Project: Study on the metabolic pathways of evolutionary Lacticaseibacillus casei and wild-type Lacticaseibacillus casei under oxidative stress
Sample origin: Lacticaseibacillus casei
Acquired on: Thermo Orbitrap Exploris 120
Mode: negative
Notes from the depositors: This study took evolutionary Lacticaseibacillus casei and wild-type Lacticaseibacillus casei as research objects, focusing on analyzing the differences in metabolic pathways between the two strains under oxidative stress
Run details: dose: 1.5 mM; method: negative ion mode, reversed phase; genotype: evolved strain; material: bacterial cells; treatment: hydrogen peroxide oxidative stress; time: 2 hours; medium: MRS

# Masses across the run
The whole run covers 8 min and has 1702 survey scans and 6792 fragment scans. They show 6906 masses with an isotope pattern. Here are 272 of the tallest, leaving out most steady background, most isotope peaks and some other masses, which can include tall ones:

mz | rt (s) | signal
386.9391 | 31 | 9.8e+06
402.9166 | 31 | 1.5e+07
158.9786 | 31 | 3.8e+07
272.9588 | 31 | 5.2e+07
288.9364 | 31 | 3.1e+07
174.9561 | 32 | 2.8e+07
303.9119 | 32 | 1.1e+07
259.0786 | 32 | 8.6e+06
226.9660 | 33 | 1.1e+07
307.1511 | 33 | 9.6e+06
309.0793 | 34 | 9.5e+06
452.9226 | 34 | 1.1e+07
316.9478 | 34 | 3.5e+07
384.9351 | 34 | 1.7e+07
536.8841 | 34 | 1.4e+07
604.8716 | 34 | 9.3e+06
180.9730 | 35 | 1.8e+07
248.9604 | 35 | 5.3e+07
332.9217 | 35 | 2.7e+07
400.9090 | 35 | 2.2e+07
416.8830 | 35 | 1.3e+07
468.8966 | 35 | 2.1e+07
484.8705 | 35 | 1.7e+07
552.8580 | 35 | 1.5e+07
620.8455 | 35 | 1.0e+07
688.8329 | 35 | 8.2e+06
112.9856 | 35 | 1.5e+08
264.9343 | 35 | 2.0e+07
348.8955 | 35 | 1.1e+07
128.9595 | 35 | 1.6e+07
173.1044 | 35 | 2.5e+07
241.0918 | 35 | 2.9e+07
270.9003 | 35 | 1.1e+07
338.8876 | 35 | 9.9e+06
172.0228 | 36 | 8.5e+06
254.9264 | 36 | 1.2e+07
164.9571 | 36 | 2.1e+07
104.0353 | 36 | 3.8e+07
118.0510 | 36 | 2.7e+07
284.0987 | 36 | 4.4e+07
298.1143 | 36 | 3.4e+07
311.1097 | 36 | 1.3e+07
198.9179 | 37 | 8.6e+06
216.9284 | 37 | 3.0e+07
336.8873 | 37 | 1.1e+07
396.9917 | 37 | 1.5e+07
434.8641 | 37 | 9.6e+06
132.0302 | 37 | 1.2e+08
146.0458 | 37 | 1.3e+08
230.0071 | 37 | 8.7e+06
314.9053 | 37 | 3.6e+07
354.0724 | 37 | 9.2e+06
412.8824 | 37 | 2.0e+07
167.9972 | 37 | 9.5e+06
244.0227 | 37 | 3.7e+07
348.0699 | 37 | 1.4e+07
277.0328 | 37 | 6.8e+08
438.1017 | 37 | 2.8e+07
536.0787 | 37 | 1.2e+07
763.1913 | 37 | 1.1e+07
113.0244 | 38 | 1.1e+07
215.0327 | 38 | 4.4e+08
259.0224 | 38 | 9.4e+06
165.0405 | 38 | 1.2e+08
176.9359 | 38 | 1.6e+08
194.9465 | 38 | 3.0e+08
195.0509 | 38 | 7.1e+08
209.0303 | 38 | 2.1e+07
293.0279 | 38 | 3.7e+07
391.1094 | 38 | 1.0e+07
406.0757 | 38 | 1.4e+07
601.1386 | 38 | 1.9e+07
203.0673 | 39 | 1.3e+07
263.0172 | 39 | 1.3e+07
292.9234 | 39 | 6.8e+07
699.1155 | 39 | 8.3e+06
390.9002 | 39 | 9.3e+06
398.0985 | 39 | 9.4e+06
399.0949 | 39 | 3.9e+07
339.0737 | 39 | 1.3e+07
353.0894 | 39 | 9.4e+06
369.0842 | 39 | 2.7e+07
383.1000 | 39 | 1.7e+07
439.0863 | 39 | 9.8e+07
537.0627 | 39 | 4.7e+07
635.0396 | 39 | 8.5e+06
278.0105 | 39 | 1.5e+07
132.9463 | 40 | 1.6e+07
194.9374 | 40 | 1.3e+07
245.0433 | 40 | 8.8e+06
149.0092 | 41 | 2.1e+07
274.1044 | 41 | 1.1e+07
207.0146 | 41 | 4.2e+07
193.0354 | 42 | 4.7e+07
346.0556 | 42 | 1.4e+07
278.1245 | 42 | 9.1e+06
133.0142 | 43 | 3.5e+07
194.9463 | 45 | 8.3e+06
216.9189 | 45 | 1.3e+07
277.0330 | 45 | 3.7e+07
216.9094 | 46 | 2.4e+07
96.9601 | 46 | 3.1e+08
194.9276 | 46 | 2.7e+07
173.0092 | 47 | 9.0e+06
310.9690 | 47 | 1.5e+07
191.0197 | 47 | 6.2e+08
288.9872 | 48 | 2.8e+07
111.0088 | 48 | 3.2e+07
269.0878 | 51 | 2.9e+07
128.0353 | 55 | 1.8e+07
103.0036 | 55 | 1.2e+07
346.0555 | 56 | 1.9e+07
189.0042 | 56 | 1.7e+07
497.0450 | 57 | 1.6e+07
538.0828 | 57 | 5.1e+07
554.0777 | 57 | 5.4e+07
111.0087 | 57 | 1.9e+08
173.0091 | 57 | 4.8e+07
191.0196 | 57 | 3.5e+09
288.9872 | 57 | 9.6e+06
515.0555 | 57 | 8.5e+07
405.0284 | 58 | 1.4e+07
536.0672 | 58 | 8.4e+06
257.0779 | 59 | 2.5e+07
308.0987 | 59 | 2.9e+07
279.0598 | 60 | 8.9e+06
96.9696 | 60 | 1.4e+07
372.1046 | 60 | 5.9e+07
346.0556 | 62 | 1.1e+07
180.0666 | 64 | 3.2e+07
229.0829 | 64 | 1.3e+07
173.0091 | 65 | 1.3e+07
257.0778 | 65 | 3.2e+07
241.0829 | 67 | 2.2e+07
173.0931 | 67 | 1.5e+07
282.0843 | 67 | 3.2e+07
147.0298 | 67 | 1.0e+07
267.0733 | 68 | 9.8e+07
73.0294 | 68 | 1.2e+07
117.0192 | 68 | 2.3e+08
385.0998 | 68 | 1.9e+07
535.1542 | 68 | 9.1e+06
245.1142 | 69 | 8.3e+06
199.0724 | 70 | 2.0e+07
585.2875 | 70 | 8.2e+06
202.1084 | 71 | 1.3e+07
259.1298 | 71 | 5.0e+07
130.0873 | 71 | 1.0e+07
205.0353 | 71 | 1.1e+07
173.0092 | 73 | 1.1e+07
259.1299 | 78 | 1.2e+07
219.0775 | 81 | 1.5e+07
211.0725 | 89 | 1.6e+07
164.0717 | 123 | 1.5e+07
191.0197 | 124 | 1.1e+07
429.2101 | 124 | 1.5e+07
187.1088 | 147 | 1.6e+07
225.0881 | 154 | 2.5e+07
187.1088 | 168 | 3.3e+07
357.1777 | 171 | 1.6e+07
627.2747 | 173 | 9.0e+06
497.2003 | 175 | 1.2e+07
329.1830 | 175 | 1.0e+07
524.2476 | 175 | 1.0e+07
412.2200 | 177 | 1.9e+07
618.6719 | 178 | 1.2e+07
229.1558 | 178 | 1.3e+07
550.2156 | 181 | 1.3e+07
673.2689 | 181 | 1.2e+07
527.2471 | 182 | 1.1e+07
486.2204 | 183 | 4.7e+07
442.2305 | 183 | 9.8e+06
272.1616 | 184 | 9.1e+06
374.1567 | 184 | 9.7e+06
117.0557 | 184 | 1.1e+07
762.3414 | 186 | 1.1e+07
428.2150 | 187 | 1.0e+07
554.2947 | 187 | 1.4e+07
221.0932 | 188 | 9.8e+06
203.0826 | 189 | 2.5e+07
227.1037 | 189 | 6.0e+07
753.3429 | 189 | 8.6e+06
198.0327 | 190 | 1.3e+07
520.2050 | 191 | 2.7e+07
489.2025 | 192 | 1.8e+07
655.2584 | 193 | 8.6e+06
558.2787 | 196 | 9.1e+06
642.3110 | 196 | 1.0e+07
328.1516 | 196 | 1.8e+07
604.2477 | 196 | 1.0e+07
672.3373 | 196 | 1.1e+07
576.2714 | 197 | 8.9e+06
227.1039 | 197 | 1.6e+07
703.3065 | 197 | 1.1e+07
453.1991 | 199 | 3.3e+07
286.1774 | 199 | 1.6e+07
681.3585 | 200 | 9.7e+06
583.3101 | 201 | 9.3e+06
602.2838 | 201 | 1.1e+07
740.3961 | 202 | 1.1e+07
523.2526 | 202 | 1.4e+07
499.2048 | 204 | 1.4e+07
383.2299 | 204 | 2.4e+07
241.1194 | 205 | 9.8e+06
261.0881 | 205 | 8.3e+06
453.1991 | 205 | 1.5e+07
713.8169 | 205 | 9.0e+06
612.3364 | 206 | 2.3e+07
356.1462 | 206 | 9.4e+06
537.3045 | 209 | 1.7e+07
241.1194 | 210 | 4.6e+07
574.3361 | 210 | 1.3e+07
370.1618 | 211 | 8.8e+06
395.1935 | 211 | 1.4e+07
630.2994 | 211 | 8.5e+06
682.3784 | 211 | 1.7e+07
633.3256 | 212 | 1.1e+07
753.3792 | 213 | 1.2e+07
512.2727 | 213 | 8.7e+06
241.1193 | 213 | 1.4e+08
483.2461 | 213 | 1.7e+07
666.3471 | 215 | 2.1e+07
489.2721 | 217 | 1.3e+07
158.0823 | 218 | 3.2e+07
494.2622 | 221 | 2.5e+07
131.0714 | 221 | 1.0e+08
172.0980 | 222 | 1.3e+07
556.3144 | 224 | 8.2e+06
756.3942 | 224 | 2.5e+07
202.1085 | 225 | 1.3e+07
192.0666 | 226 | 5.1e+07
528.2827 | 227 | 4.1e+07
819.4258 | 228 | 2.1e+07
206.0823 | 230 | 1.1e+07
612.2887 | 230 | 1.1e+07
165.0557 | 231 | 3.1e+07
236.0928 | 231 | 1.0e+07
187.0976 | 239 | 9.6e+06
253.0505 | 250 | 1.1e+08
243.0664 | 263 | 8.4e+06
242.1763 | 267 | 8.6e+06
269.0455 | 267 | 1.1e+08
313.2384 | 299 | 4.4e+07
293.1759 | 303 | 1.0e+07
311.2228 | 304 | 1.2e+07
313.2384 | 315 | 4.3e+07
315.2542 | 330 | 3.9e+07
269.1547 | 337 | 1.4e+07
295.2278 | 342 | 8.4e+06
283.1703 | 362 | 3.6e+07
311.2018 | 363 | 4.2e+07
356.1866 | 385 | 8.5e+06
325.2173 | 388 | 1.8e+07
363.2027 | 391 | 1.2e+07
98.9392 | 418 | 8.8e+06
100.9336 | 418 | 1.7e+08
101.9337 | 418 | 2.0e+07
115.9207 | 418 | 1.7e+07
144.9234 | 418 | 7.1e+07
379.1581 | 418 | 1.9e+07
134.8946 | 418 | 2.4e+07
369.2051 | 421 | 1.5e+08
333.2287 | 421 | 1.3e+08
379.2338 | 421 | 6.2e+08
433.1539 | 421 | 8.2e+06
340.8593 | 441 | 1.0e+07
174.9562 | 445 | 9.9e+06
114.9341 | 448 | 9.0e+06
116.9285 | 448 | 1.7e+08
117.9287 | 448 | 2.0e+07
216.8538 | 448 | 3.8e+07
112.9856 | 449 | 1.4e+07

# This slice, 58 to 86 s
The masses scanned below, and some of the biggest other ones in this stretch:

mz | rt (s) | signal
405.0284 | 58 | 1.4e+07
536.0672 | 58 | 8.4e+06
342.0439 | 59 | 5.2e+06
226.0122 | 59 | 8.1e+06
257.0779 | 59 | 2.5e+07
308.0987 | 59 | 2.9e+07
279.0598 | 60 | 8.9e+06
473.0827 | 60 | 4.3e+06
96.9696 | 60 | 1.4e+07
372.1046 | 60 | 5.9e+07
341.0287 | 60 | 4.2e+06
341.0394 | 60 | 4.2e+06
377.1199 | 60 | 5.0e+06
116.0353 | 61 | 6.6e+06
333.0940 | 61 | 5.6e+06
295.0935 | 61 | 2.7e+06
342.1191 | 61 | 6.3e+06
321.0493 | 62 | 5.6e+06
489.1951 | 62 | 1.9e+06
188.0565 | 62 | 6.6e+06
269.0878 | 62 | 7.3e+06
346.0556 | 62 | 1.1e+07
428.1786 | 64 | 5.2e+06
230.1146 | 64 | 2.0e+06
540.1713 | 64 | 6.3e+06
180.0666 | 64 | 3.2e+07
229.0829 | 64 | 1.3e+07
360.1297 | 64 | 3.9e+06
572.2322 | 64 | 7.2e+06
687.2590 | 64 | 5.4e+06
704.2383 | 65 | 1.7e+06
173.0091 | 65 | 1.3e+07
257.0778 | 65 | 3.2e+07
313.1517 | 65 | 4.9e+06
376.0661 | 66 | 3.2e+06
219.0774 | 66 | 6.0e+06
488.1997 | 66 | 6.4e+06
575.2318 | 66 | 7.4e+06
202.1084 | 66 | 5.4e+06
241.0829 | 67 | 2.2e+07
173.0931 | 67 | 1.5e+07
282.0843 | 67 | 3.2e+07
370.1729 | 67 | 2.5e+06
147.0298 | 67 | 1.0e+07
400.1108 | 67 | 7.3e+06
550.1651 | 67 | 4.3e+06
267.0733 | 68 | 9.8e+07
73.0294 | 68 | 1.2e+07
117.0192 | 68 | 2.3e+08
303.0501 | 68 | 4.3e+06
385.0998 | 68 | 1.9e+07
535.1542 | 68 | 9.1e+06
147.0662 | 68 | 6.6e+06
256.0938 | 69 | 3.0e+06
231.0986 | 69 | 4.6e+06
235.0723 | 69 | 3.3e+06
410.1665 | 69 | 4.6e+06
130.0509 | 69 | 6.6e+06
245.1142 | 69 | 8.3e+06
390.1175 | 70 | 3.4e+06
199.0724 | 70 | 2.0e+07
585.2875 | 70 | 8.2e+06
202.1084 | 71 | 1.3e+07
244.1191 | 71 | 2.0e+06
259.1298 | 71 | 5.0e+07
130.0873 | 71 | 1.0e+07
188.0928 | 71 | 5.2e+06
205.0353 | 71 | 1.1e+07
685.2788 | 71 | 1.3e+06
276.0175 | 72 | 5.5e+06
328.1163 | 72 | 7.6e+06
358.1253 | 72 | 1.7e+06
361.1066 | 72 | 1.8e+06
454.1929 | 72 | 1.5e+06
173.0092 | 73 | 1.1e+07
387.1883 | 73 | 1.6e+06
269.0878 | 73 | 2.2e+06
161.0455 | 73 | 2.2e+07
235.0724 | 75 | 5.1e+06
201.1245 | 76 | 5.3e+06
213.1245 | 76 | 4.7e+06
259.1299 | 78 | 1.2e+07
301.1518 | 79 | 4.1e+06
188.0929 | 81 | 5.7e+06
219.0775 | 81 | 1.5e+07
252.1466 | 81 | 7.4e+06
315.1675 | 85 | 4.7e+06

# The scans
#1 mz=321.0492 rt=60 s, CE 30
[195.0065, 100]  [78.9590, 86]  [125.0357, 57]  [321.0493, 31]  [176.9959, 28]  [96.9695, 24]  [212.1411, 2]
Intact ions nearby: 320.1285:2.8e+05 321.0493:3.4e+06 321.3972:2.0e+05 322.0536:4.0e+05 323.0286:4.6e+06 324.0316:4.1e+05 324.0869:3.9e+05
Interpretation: Putatively Thymidine 5'-monophosphate (C10H15N2O8P, [M-H]-): Cc1cn(C2CC(O)C(COP(=O)(O)O)O2)c(=O)[nH]c1=O.
Peaks:
- 78.9590: O3P- metaphosphate
- 96.9695: H2O4P- dihydrogen phosphate
- 125.0357: C5H5N2O2-
- 176.9959: C5H6O5P-
- 195.0065: C5H8O6P-
- 321.0493: C10H14N2O8P- precursor

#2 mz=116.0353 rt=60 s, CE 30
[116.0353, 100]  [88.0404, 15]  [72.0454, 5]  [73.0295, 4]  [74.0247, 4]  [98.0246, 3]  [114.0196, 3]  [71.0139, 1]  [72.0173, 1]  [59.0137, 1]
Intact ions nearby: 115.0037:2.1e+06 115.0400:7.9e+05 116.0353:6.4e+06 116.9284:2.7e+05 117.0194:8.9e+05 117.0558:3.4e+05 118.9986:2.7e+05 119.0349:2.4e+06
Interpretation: Ion C4H6NO3-, likely [M-H]- of C4H7NO3; structure open. (p = 0.98).
Candidates for C4H7NO3 [M-H]-, with the chance of each:
- 0.08 N-formyl-2-hydroxypropanamide, CC(O)C(=O)NC=O
- 0.07 2-formamidopropanoic acid, CC(NC=O)C(=O)O
- 0.85 something else
Peaks:
- 59.0137: C2H3O2-
- 71.0139: C3H3O2-
- 72.0454: C3H6NO-
- 73.0295: C3H5O2-
- 74.0247: C2H4NO2-
- 88.0404: C3H6NO2-
- 98.0246: C4H4NO2-
- 116.0353: C4H6NO3- precursor

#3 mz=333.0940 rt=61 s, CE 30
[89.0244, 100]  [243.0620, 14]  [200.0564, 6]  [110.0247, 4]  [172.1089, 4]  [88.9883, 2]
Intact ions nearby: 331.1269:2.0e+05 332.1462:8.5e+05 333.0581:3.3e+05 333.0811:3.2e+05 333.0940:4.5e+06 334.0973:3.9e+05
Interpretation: Best ion formula, uncertain: C12H17N2O9-. (p = 0.60).
Peaks:
- 89.0244: C3H5O3-
- 200.0564: C8H10NO5-
- 243.0620: C9H11N2O6-

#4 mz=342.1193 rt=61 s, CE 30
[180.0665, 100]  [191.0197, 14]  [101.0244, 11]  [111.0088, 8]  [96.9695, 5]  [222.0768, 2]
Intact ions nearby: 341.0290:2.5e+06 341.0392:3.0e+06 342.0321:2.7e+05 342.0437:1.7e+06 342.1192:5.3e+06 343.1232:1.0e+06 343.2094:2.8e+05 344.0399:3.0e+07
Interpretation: Ion C15H20NO8-, likely [M-H]- of C15H21NO8; structure open. (p = 0.89).
Candidates for C15H21NO8 [M-H]-, with the chance of each:
- 0.06 beta-Glucopyranosyl-O-tyrosine, NC(Cc1ccc(OC2OC(CO)C(O)C(O)C2O)cc1)C(=O)O
- 0.05 NC(Cc1ccc(O)cc1)C(=O)OCC1(O)OC(CO)C(O)C1O
- 0.89 something else
Peaks:
- 101.0244: C4H5O3-
- 111.0088: C5H3O3-
- 180.0665: C9H10NO3-
- 191.0197: C6H7O7-

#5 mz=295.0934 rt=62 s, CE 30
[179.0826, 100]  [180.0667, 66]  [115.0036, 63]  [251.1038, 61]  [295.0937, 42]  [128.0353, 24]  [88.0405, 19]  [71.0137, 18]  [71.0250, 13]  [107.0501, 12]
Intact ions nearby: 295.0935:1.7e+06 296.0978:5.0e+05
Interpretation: Composition C13H15N2O6-; not identified further. (p = 1.00). Class: Carboxylic acids and derivatives.
Peaks:
- 71.0137: C3H3O2-
- 71.0250: C2H3N2O-
- 88.0405: C3H6NO2-
- 107.0501: C7H7O-
- 115.0036: C4H3O4-
- 128.0353: C5H6NO3-
- 179.0826: C9H11N2O2-
- 180.0667: C9H10NO3-
- 251.1038: C12H15N2O4-
- 295.0937: C13H15N2O6- precursor

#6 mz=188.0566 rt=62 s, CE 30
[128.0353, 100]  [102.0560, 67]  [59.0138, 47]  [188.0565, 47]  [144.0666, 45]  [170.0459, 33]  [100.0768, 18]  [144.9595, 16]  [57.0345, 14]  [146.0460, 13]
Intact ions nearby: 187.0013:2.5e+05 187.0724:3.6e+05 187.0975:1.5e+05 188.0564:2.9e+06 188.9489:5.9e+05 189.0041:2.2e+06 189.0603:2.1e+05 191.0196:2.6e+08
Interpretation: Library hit: N-acetyl-dl-glutamic acid; C7H11NO5; [M-H]-; N(=C(C)O)C(CCC(=O)O)C(=O)O.
Peaks:
- 59.0138: C2H3O2- acetate or sugar cross-ring ion
- 100.0768: C5H10NO-
- 102.0560: C4H8NO2-
- 128.0353: C5H6NO3-
- 144.0666: C6H10NO3-
- 146.0460: C5H8NO4-
- 170.0459: C7H8NO4-
- 188.0565: C7H10NO5- precursor

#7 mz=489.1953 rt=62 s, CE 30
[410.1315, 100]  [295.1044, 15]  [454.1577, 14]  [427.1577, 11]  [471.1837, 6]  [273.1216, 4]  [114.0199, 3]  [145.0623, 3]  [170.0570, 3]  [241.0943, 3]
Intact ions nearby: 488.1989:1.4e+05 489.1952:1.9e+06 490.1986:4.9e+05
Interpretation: Ion C18H29N6O10-, likely [M-H]- of C18H30N6O10; structure open. (p = 0.99).
Peaks:
- 295.1044: C12H15N4O5-
- 410.1315: C16H20N5O8-
- 427.1577: C16H23N6O8-
- 454.1577: C18H24N5O9-
- 471.1837: C18H27N6O9-

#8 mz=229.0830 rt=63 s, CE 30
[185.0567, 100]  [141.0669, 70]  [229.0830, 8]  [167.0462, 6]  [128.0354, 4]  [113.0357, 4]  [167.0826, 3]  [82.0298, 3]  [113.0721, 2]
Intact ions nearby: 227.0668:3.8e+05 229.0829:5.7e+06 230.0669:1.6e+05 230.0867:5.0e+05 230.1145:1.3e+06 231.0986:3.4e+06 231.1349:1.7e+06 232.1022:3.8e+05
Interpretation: [M-H]- of C9H14N2O5; probably CC(O)C(NC(=O)C1CCC(=O)N1)C(=O)O or a near isomer. (p = 0.72).
Peaks:
- 128.0354: C5H6NO3-
- 141.0669: C6H9N2O2-
- 167.0462: C7H7N2O3-
- 185.0567: C7H9N2O4-
- 229.0830: C9H13N2O5- precursor

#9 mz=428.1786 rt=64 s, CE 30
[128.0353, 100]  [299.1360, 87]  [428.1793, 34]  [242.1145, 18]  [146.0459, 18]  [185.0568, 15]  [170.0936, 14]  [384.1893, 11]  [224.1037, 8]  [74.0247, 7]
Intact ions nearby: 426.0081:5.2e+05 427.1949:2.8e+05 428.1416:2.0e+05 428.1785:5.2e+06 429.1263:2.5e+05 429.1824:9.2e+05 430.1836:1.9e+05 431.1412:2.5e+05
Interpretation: Composition C17H26N5O8-; not identified further. (p = 0.99). Class: Polypeptides.
Peaks:
- 74.0247: C2H4NO2-
- 128.0353: C5H6NO3-
- 146.0459: C5H8NO4-
- 170.0936: C7H12N3O2-
- 185.0568: C7H9N2O4-
- 224.1037: C10H14N3O3-
- 242.1145: C10H16N3O4-
- 299.1360: C12H19N4O5-
- 384.1893: C16H26N5O6-
- 428.1793: C17H26N5O8- precursor

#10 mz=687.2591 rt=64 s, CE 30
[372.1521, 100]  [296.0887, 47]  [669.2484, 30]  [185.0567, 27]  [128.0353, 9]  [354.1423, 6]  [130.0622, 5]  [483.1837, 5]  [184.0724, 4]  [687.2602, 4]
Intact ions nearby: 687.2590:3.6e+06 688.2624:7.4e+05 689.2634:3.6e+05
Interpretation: Ion C26H39N8O14-, likely [M-H]- of C26H40N8O14; structure open. (p = 0.82).
Peaks:
- 128.0353: C5H6NO3-
- 130.0622: C4H8N3O2-
- 184.0724: C7H10N3O3-
- 185.0567: C7H9N2O4-
- 296.0887: C12H14N3O6-
- 354.1423: C14H20N5O6-
- 669.2484: C26H37N8O13-
- 687.2602: C26H39N8O14- precursor

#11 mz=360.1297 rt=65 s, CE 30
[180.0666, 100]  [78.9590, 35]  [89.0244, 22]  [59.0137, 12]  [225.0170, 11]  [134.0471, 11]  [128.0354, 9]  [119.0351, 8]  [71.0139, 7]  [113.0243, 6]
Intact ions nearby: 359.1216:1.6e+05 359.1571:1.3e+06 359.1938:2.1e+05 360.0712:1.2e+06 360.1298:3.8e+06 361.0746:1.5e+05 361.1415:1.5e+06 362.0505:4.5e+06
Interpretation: Best ion formula, uncertain: C15H22NO9-. This ion alone may not settle the call. (p = 0.81).
Peaks:
- 59.0137: C2H3O2-
- 71.0139: C3H3O2-
- 89.0244: C3H5O3-
- 113.0243: C5H5O3-
- 119.0351: C4H7O4-
- 128.0354: C5H6NO3-
- 180.0666: C9H10NO3-

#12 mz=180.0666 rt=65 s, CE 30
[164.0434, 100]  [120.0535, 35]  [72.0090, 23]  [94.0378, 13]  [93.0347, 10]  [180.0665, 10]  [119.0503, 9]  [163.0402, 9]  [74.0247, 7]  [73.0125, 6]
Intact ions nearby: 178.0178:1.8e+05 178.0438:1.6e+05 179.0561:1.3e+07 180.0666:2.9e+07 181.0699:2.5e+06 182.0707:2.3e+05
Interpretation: Composition C9H10NO3-; not identified further. Much of the strong signal is not assigned to this ion.

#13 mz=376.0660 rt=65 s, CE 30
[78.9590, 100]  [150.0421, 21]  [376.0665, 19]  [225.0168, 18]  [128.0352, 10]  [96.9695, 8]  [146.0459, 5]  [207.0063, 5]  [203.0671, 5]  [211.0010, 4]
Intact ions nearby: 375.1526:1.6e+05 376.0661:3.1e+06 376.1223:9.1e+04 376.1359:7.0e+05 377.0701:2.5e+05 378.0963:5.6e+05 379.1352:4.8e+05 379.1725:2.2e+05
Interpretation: [M-H]- of C11H16N5O8P; a weak lead is COC1C(COP(=O)(O)O)OC(n2cnc3c(=O)[nH]c(N)nc32)C1O or something close to it. (p = 0.51).
Peaks:
- 78.9590: O3P-
- 96.9695: H2O4P-
- 128.0352: C5H6NO3-
- 146.0459: C5H8NO4-
- 150.0421: C5H4N5O-
- 203.0671: C7H11N2O5-
- 207.0063: C6H8O6P-
- 211.0010: C5H8O7P-
- 225.0168: C6H10O7P-
- 376.0665: C11H15N5O8P- precursor

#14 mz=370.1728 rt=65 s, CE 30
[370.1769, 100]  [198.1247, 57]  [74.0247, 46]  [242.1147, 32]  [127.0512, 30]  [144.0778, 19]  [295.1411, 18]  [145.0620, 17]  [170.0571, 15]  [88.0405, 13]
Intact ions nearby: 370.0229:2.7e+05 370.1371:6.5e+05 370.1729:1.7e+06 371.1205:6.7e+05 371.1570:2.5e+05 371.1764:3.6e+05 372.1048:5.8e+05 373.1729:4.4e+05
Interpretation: Losses from the precursor: C2H5NO2 to 295.1411. Fragments with one fitting formula: 170.0571 C6H8N3O3-, 145.0620 C5H9N2O3-, 144.0778 C5H10N3O2-, 127.0512 C5H7N2O2-, 88.0405 C3H6NO2-, 74.0247 C2H4NO2-. Formula: undetermined. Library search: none.

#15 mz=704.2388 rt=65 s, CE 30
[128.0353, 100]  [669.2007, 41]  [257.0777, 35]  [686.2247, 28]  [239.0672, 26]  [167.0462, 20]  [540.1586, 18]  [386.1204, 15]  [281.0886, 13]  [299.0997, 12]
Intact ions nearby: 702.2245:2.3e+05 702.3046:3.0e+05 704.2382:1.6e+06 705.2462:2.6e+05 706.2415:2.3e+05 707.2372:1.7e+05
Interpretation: Losses from the precursor: H2O + NH3 to 669.2007. Fragments with one fitting formula: 128.0353 C5H6NO3-. Formula: undetermined. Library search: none.

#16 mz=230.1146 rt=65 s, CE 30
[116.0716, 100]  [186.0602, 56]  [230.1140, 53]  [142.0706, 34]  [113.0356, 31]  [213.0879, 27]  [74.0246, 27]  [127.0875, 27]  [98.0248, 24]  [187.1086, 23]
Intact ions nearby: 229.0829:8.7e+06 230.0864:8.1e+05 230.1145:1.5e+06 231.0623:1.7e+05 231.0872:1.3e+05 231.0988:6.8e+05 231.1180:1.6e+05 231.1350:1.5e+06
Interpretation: Ion C9H16N3O4-, likely [M-H]- of C9H17N3O4; structure open. (p = 0.99). Class: Carboxylic acids and derivatives.
Peaks:
- 74.0246: C2H4NO2-
- 98.0248: C4H4NO2-
- 113.0356: C4H5N2O2-
- 116.0716: C5H10NO2-
- 127.0875: C6H11N2O-
- 187.1086: C8H15N2O3-
- 213.0879: C9H13N2O4-
- 230.1140: C9H16N3O4- precursor

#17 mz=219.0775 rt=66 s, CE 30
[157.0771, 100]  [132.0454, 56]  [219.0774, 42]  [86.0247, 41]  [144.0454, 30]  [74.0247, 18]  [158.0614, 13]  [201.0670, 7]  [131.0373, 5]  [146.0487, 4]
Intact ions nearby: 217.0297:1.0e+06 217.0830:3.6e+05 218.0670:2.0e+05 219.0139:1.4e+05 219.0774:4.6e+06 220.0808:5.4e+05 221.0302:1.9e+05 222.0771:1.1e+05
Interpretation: Composition C11H11N2O3-; not identified further. (p = 1.00).
Peaks:
- 74.0247: C2H4NO2-
- 86.0247: C3H4NO2-
- 132.0454: C8H6NO-
- 144.0454: C9H6NO-
- 157.0771: C10H9N2-
- 158.0614: C10H8NO-
- 201.0670: C11H9N2O2-
- 219.0774: C11H11N2O3- precursor

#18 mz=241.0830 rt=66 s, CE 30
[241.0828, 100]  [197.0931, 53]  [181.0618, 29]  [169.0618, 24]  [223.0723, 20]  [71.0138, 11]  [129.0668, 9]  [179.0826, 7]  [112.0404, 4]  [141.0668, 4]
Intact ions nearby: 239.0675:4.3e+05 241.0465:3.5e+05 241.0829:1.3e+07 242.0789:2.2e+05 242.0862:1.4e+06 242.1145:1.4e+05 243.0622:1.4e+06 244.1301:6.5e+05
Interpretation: Composition C10H13N2O5-; not identified further. (p = 1.00).
Peaks:
- 71.0138: C3H3O2-
- 112.0404: C5H6NO2-
- 129.0668: C5H9N2O2-
- 141.0668: C6H9N2O2-
- 169.0618: C7H9N2O3-
- 179.0826: C9H11N2O2-
- 181.0618: C8H9N2O3-
- 197.0931: C9H13N2O3-
- 223.0723: C10H11N2O4-
- 241.0828: C10H13N2O5- precursor

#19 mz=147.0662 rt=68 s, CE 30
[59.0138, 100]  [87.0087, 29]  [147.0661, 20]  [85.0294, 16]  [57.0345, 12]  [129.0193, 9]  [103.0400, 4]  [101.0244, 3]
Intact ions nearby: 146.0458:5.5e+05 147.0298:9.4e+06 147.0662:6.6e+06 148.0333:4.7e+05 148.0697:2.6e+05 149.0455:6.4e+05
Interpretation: Composition C6H11O4-; not identified further. (p = 1.00).
Peaks:
- 57.0345: C3H5O-
- 59.0138: C2H3O2-
- 85.0294: C4H5O2-
- 87.0087: C3H3O3-
- 147.0661: C6H11O4- precursor

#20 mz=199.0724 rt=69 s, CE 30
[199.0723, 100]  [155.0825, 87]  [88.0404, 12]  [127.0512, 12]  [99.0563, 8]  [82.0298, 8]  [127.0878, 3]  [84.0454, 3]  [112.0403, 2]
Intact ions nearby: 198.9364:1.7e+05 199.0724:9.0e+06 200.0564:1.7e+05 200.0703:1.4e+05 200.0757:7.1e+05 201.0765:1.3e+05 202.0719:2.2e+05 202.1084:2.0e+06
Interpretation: Composition C8H11N2O4-; not identified further. (p = 1.00). Class: Carboxylic acids and derivatives.
Peaks:
- 82.0298: C4H4NO-
- 88.0404: C3H6NO2-
- 99.0563: C4H7N2O-
- 127.0512: C5H7N2O2-
- 155.0825: C7H11N2O2-
- 199.0723: C8H11N2O4- precursor

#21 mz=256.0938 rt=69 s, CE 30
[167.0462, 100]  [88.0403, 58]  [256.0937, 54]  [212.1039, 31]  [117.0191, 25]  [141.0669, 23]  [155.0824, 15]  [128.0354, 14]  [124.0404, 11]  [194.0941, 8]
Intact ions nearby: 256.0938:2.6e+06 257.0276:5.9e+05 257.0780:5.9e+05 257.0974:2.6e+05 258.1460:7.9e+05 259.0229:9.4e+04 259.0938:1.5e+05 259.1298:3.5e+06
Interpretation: Composition C10H14N3O5-; not identified further. (p = 1.00).
Peaks:
- 88.0403: C3H6NO2-
- 117.0191: C4H5O4-
- 124.0404: C6H6NO2-
- 128.0354: C5H6NO3-
- 141.0669: C6H9N2O2-
- 155.0824: C7H11N2O2-
- 167.0462: C7H7N2O3-
- 194.0941: C9H12N3O2-
- 212.1039: C9H14N3O3-
- 256.0937: C10H14N3O5- precursor

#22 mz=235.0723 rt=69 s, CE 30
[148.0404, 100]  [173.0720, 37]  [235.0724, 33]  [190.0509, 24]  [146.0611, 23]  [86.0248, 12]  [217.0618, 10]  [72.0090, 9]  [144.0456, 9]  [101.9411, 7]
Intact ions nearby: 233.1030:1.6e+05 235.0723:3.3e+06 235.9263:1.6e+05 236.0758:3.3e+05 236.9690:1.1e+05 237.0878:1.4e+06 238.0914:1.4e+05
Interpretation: Ion C11H11N2O4-, likely [M-H]- of C11H12N2O4; structure open. (p = 1.00).
Candidates for C11H12N2O4 [M-H]-, with the chance of each:
- 0.36 Formylkynurenine, NC(CC(=O)c1ccccc1NC=O)C(=O)O
- 0.24 3-(3-hydroxy-2-oxo-2,3-dihydro-1H-indol-3-yl)-alanine, NC(CC1(O)C(=O)Nc2ccccc21)C(=O)O
- 0.10 2-amino-3-(1-hydroxy-2-oxo-3H-indol-3-yl)propanoic acid, NC(CC1C(=O)N(O)c2ccccc21)C(=O)O
- 0.09 O=C(O)C1CC2(O)c3ccccc3NC2(O)N1
- 0.08 O=C(O)C1CC2c3ccccc3N(O)C2(O)N1
- 0.13 something else
Peaks:
- 72.0090: C2H2NO2-
- 86.0248: C3H4NO2-
- 144.0456: C9H6NO-
- 146.0611: C9H8NO-
- 148.0404: C8H6NO2-
- 173.0720: C10H9N2O-
- 190.0509: C10H8NO3-
- 217.0618: C11H9N2O3-
- 235.0724: C11H11N2O4- precursor

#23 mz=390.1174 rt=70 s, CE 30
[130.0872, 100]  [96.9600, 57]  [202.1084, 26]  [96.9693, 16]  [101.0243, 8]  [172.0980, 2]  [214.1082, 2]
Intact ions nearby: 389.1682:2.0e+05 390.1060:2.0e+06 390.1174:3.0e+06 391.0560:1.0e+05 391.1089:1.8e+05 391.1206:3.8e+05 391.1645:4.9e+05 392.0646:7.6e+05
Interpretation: Fragments with one fitting formula: 130.0872 C6H12NO2-, 101.0243 C4H5O3-. Formula: undetermined. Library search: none.

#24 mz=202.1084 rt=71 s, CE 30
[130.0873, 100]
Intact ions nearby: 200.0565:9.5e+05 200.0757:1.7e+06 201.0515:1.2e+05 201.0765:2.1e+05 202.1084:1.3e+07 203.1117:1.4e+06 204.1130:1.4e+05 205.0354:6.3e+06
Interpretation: Ion C9H16NO4-, likely [M-H]- of C9H17NO4; structure open. (p = 0.92). Class: Carboxylic acids and derivatives. A better scan would help confirm this.
Candidates for C9H17NO4 [M-H]-, with the chance of each:
- 0.09 2-(2-carboxyethylamino)-4-methylpentanoic acid, CC(C)CC(NCCC(=O)O)C(=O)O
- 0.04 2-(2-carboxyethylamino)-3-methylpentanoic acid, CCC(C)C(NCCC(=O)O)C(=O)O
- 0.87 something else
Peaks:
- 130.0873: C6H12NO2-

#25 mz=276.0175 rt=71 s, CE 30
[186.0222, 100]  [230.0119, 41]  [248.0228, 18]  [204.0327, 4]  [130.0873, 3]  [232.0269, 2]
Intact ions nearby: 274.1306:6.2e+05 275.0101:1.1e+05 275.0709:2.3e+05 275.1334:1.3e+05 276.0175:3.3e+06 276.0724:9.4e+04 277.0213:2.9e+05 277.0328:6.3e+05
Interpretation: Best ion formula, uncertain: C9H10NO7S-. (p = 0.67).
Peaks:
- 186.0222: C7H8NO3S-
- 204.0327: C7H10NO4S-
- 230.0119: C8H8NO5S-
- 248.0228: C8H10NO6S-

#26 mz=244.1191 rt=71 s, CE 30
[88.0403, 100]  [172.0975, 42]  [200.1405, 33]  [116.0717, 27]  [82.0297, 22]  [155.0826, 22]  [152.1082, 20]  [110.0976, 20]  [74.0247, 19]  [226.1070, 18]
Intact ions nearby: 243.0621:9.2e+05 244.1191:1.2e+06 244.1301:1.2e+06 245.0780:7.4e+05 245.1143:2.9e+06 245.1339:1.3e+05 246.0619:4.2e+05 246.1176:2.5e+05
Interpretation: Ion C11H18NO5-, likely [M-H]- of C11H19NO5; structure open. (p = 0.98). Class: Carboxylic acids and derivatives.
Peaks:
- 74.0247: C2H4NO2-
- 82.0297: C4H4NO-
- 88.0403: C3H6NO2-
- 110.0976: C7H12N-
- 116.0717: C5H10NO2-
- 152.1082: C9H14NO-
- 172.0975: C8H14NO3-

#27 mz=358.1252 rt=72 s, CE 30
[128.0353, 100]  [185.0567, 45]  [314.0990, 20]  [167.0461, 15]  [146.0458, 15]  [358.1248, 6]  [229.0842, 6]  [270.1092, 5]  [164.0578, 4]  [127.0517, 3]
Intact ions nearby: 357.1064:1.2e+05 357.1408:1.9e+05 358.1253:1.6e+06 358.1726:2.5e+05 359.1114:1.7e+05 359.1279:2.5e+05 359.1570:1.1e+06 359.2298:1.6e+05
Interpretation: Ion C14H20N3O8-, likely [M-H]- of C14H21N3O8; structure open. (p = 0.97). Class: Polypeptides.
Candidates for C14H21N3O8 [M-H]-, with the chance of each:
- 0.19 CC(O)C(NC(=O)C1CCC(=O)N1)C(=O)NC(CCC(=O)O)C(=O)O (in silico)
- 0.81 something else
Peaks:
- 128.0353: C5H6NO3-
- 146.0458: C5H8NO4-
- 167.0461: C7H7N2O3-
- 185.0567: C7H9N2O4-
- 270.1092: C11H16N3O5-
- 314.0990: C12H16N3O7-
- 358.1248: C14H20N3O8- precursor

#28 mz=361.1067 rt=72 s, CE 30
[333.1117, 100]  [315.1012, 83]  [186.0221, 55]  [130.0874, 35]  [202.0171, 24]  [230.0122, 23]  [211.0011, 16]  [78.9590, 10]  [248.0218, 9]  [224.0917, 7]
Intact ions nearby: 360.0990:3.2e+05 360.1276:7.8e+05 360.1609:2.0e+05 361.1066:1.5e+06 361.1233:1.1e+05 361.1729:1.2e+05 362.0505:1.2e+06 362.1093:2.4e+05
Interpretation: Losses from the precursor: CO to 333.1117, CH2O2 to 315.1012. Fragments with one fitting formula: 130.0874 C6H12NO2-. Formula: undetermined. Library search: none.

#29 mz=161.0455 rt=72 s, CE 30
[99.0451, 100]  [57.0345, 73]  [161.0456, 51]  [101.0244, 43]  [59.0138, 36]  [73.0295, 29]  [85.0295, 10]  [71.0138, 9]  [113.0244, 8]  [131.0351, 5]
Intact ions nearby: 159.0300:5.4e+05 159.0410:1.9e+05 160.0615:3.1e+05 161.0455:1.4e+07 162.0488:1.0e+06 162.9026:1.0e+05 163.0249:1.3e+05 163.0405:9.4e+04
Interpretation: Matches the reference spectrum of Meglutol. Formula C6H10O5, ion [M-H]-, structure CC(O)(CC(=O)O)CC(=O)O.
Peaks:
- 57.0345: C3H5O-
- 59.0138: C2H3O2- acetate or sugar cross-ring ion
- 73.0295: C3H5O2-
- 99.0451: C5H7O2-
- 101.0244: C4H5O3-
- 161.0456: C6H9O5- precursor

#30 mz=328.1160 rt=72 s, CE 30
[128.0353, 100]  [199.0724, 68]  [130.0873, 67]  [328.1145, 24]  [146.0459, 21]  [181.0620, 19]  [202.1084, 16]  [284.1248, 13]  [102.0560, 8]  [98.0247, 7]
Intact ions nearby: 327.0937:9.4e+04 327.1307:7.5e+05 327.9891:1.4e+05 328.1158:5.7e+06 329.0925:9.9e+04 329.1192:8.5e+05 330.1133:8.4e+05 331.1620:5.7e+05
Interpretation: Best ion formula, uncertain: C13H18N3O7-. (p = 0.69).
Peaks:
- 98.0247: C4H4NO2-
- 102.0560: C4H8NO2-
- 128.0353: C5H6NO3-
- 130.0873: C6H12NO2-
- 146.0459: C5H8NO4-
- 181.0620: C8H9N2O3-
- 199.0724: C8H11N2O4-
- 202.1084: C9H16NO4-
- 284.1248: C12H18N3O5-
- 328.1145: C13H18N3O7- precursor

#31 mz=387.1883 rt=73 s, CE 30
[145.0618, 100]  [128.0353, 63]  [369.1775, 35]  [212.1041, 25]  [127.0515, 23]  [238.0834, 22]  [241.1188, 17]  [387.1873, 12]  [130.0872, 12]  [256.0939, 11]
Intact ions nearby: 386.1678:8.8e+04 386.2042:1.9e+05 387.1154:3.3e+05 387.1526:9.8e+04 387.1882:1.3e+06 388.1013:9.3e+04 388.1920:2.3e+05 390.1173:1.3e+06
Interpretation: [M-H]- of C16H28N4O7; a weak lead is Leu-Gln-Glu, CC(C)CC(N)C(=O)NC(CCC(N)=O)C(=O)NC(CCC(=O)O)C(=O)O or something close to it. (p = 0.52).
Peaks:
- 127.0515: C5H7N2O2-
- 128.0353: C5H6NO3-
- 130.0872: C6H12NO2-
- 145.0618: C5H9N2O3-
- 212.1041: C9H14N3O3-
- 238.0834: C10H12N3O4-
- 241.1188: C11H17N2O4-
- 256.0939: C10H14N3O5-
- 369.1775: C16H25N4O6-
- 387.1873: C16H27N4O7- precursor

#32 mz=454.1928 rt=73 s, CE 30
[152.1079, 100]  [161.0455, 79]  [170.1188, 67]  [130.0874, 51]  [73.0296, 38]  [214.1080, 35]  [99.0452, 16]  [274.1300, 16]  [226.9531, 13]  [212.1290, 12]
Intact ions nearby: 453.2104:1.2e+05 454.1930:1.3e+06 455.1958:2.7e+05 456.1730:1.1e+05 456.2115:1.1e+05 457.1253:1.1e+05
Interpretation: Ion C18H32NO12-, likely [M-H]- of C18H33NO12; structure open. (p = 0.88).
Peaks:
- 73.0296: C3H5O2-
- 99.0452: C5H7O2-
- 130.0874: C6H12NO2-
- 152.1079: C9H14NO-
- 161.0455: C6H9O5-
- 170.1188: C9H16NO2-
- 212.1290: C11H18NO3-
- 214.1080: C10H16NO4-
- 274.1300: C12H20NO6-

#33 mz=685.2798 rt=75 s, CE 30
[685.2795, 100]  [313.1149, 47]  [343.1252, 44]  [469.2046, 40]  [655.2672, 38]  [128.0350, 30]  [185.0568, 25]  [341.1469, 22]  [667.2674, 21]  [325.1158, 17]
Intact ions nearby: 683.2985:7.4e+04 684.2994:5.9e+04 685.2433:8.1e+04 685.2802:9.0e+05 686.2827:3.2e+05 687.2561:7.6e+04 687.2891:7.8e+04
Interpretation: Ion C35H42FN2O11-; neutral C35H43FN2O11, RDBE 15; structure open.
Peaks:
- 128.0350: C5H6NO3-
- 185.0568: C7H9N2O4-
- 325.1158: C15H19NO7-•
- 341.1469: C23H18FN2-
- 655.2672: C34H40FN2O10-
- 667.2674: C35H40FN2O10-
- 685.2795: C35H42FN2O11- precursor

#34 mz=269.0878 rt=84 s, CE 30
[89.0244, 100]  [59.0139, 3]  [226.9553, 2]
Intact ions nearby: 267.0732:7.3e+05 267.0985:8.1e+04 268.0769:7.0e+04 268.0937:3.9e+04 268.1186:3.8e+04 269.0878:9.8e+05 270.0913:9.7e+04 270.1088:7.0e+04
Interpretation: Composition C9H17O9-; not identified further. (p = 0.99).
Peaks:
- 89.0244: C3H5O3-

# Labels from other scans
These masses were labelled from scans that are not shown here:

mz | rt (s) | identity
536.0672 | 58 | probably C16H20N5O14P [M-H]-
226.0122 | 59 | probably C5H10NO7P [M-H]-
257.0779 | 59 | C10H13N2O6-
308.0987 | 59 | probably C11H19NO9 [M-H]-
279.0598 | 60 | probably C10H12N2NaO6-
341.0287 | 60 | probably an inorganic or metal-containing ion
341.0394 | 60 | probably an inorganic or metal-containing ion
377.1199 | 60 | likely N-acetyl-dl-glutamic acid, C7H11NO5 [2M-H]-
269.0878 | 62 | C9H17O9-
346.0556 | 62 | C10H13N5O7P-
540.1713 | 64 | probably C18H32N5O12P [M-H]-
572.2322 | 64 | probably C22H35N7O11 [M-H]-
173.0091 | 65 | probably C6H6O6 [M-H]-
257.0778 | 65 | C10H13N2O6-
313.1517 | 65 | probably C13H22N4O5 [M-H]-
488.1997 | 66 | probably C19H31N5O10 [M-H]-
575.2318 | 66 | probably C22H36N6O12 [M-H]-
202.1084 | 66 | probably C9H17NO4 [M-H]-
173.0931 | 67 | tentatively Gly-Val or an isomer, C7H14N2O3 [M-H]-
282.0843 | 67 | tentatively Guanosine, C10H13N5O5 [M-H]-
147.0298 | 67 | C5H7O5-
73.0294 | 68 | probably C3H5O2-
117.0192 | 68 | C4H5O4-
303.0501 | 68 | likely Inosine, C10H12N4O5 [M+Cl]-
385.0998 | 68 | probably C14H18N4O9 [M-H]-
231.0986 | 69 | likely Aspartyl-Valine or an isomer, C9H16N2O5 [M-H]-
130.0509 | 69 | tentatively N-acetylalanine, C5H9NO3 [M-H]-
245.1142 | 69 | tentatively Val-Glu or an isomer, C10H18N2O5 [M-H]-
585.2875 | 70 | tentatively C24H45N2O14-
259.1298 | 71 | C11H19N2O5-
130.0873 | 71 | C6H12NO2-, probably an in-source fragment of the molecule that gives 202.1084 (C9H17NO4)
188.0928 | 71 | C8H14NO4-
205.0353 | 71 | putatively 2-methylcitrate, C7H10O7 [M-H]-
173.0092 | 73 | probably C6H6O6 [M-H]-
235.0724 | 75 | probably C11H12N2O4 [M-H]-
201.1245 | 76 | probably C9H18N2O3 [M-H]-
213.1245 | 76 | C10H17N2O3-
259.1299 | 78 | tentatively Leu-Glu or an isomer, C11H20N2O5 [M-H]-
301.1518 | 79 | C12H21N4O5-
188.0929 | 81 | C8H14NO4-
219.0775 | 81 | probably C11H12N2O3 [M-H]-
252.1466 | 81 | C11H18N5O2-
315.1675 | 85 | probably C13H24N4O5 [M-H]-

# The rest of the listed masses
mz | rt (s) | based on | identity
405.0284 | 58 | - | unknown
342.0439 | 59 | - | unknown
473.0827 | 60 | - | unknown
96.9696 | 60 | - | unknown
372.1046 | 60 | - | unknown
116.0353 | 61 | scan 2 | probably C4H7NO3 [M-H]-
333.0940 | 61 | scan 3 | tentatively C12H17N2O9-
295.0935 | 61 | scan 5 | C13H15N2O6-
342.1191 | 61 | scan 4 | probably C15H21NO8 [M-H]-
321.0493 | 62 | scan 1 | putatively Thymidine 5'-monophosphate, C10H15N2O8P [M-H]-
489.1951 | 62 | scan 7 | probably C18H30N6O10 [M-H]-
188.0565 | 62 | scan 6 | putatively N-acetyl-dl-glutamic acid, C7H11NO5 [M-H]-
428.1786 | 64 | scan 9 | C17H26N5O8-
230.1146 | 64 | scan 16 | probably C9H17N3O4 [M-H]-
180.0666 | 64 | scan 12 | probably C9H10NO3- (the spectrum may be mixed)
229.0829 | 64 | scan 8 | likely CC(O)C(NC(=O)C1CCC(=O)N1)C(=O)O or an isomer, C9H14N2O5 [M-H]-
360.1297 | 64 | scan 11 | tentatively C15H22NO9-
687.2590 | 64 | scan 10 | probably C26H40N8O14 [M-H]-
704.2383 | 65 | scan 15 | unknown
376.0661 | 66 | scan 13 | tentatively COC1C(COP(=O)(O)O)OC(n2cnc3c(=O)[nH]c(N)nc32)C1O or an isomer, C11H16N5O8P [M-H]-
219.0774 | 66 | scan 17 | C11H11N2O3-
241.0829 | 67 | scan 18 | C10H13N2O5-
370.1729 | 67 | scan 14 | unknown
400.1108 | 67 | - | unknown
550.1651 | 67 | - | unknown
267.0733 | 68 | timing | probably [M-H]- of the molecule that gives 303.0501 (likely Inosine)
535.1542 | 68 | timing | probably [2M-H]- of the molecule that gives 303.0501 (likely Inosine)
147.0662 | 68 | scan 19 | C6H11O4-
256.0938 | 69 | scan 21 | C10H14N3O5-
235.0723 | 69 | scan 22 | probably C11H12N2O4 [M-H]-
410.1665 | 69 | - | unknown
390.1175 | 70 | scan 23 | unknown
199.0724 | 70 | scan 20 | C8H11N2O4-
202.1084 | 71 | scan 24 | probably C9H17NO4 [M-H]-
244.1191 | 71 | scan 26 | probably C11H19NO5 [M-H]-
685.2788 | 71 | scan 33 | C35H42FN2O11-
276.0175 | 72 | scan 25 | tentatively C9H10NO7S-
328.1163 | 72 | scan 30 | tentatively C13H18N3O7-
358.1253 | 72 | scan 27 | probably C14H21N3O8 [M-H]-
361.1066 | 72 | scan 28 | unknown
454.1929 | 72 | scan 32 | probably C18H33NO12 [M-H]-
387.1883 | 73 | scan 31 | tentatively Leu-Gln-Glu or an isomer, C16H28N4O7 [M-H]-
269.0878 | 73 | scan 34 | C9H17O9-
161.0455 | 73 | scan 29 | putatively Meglutol, C6H10O5 [M-H]-

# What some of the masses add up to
- At 68 s, 3 masses probably come from one molecule, likely Inosine (C10H12N4O5): 303.0501 [M+Cl]-, 267.0733 [M-H]- and 535.1542 [2M-H]-.
- At 71 s, 2 masses probably come from one molecule, C9H17NO4: 202.1084 [M-H]- and 130.0873 fragment.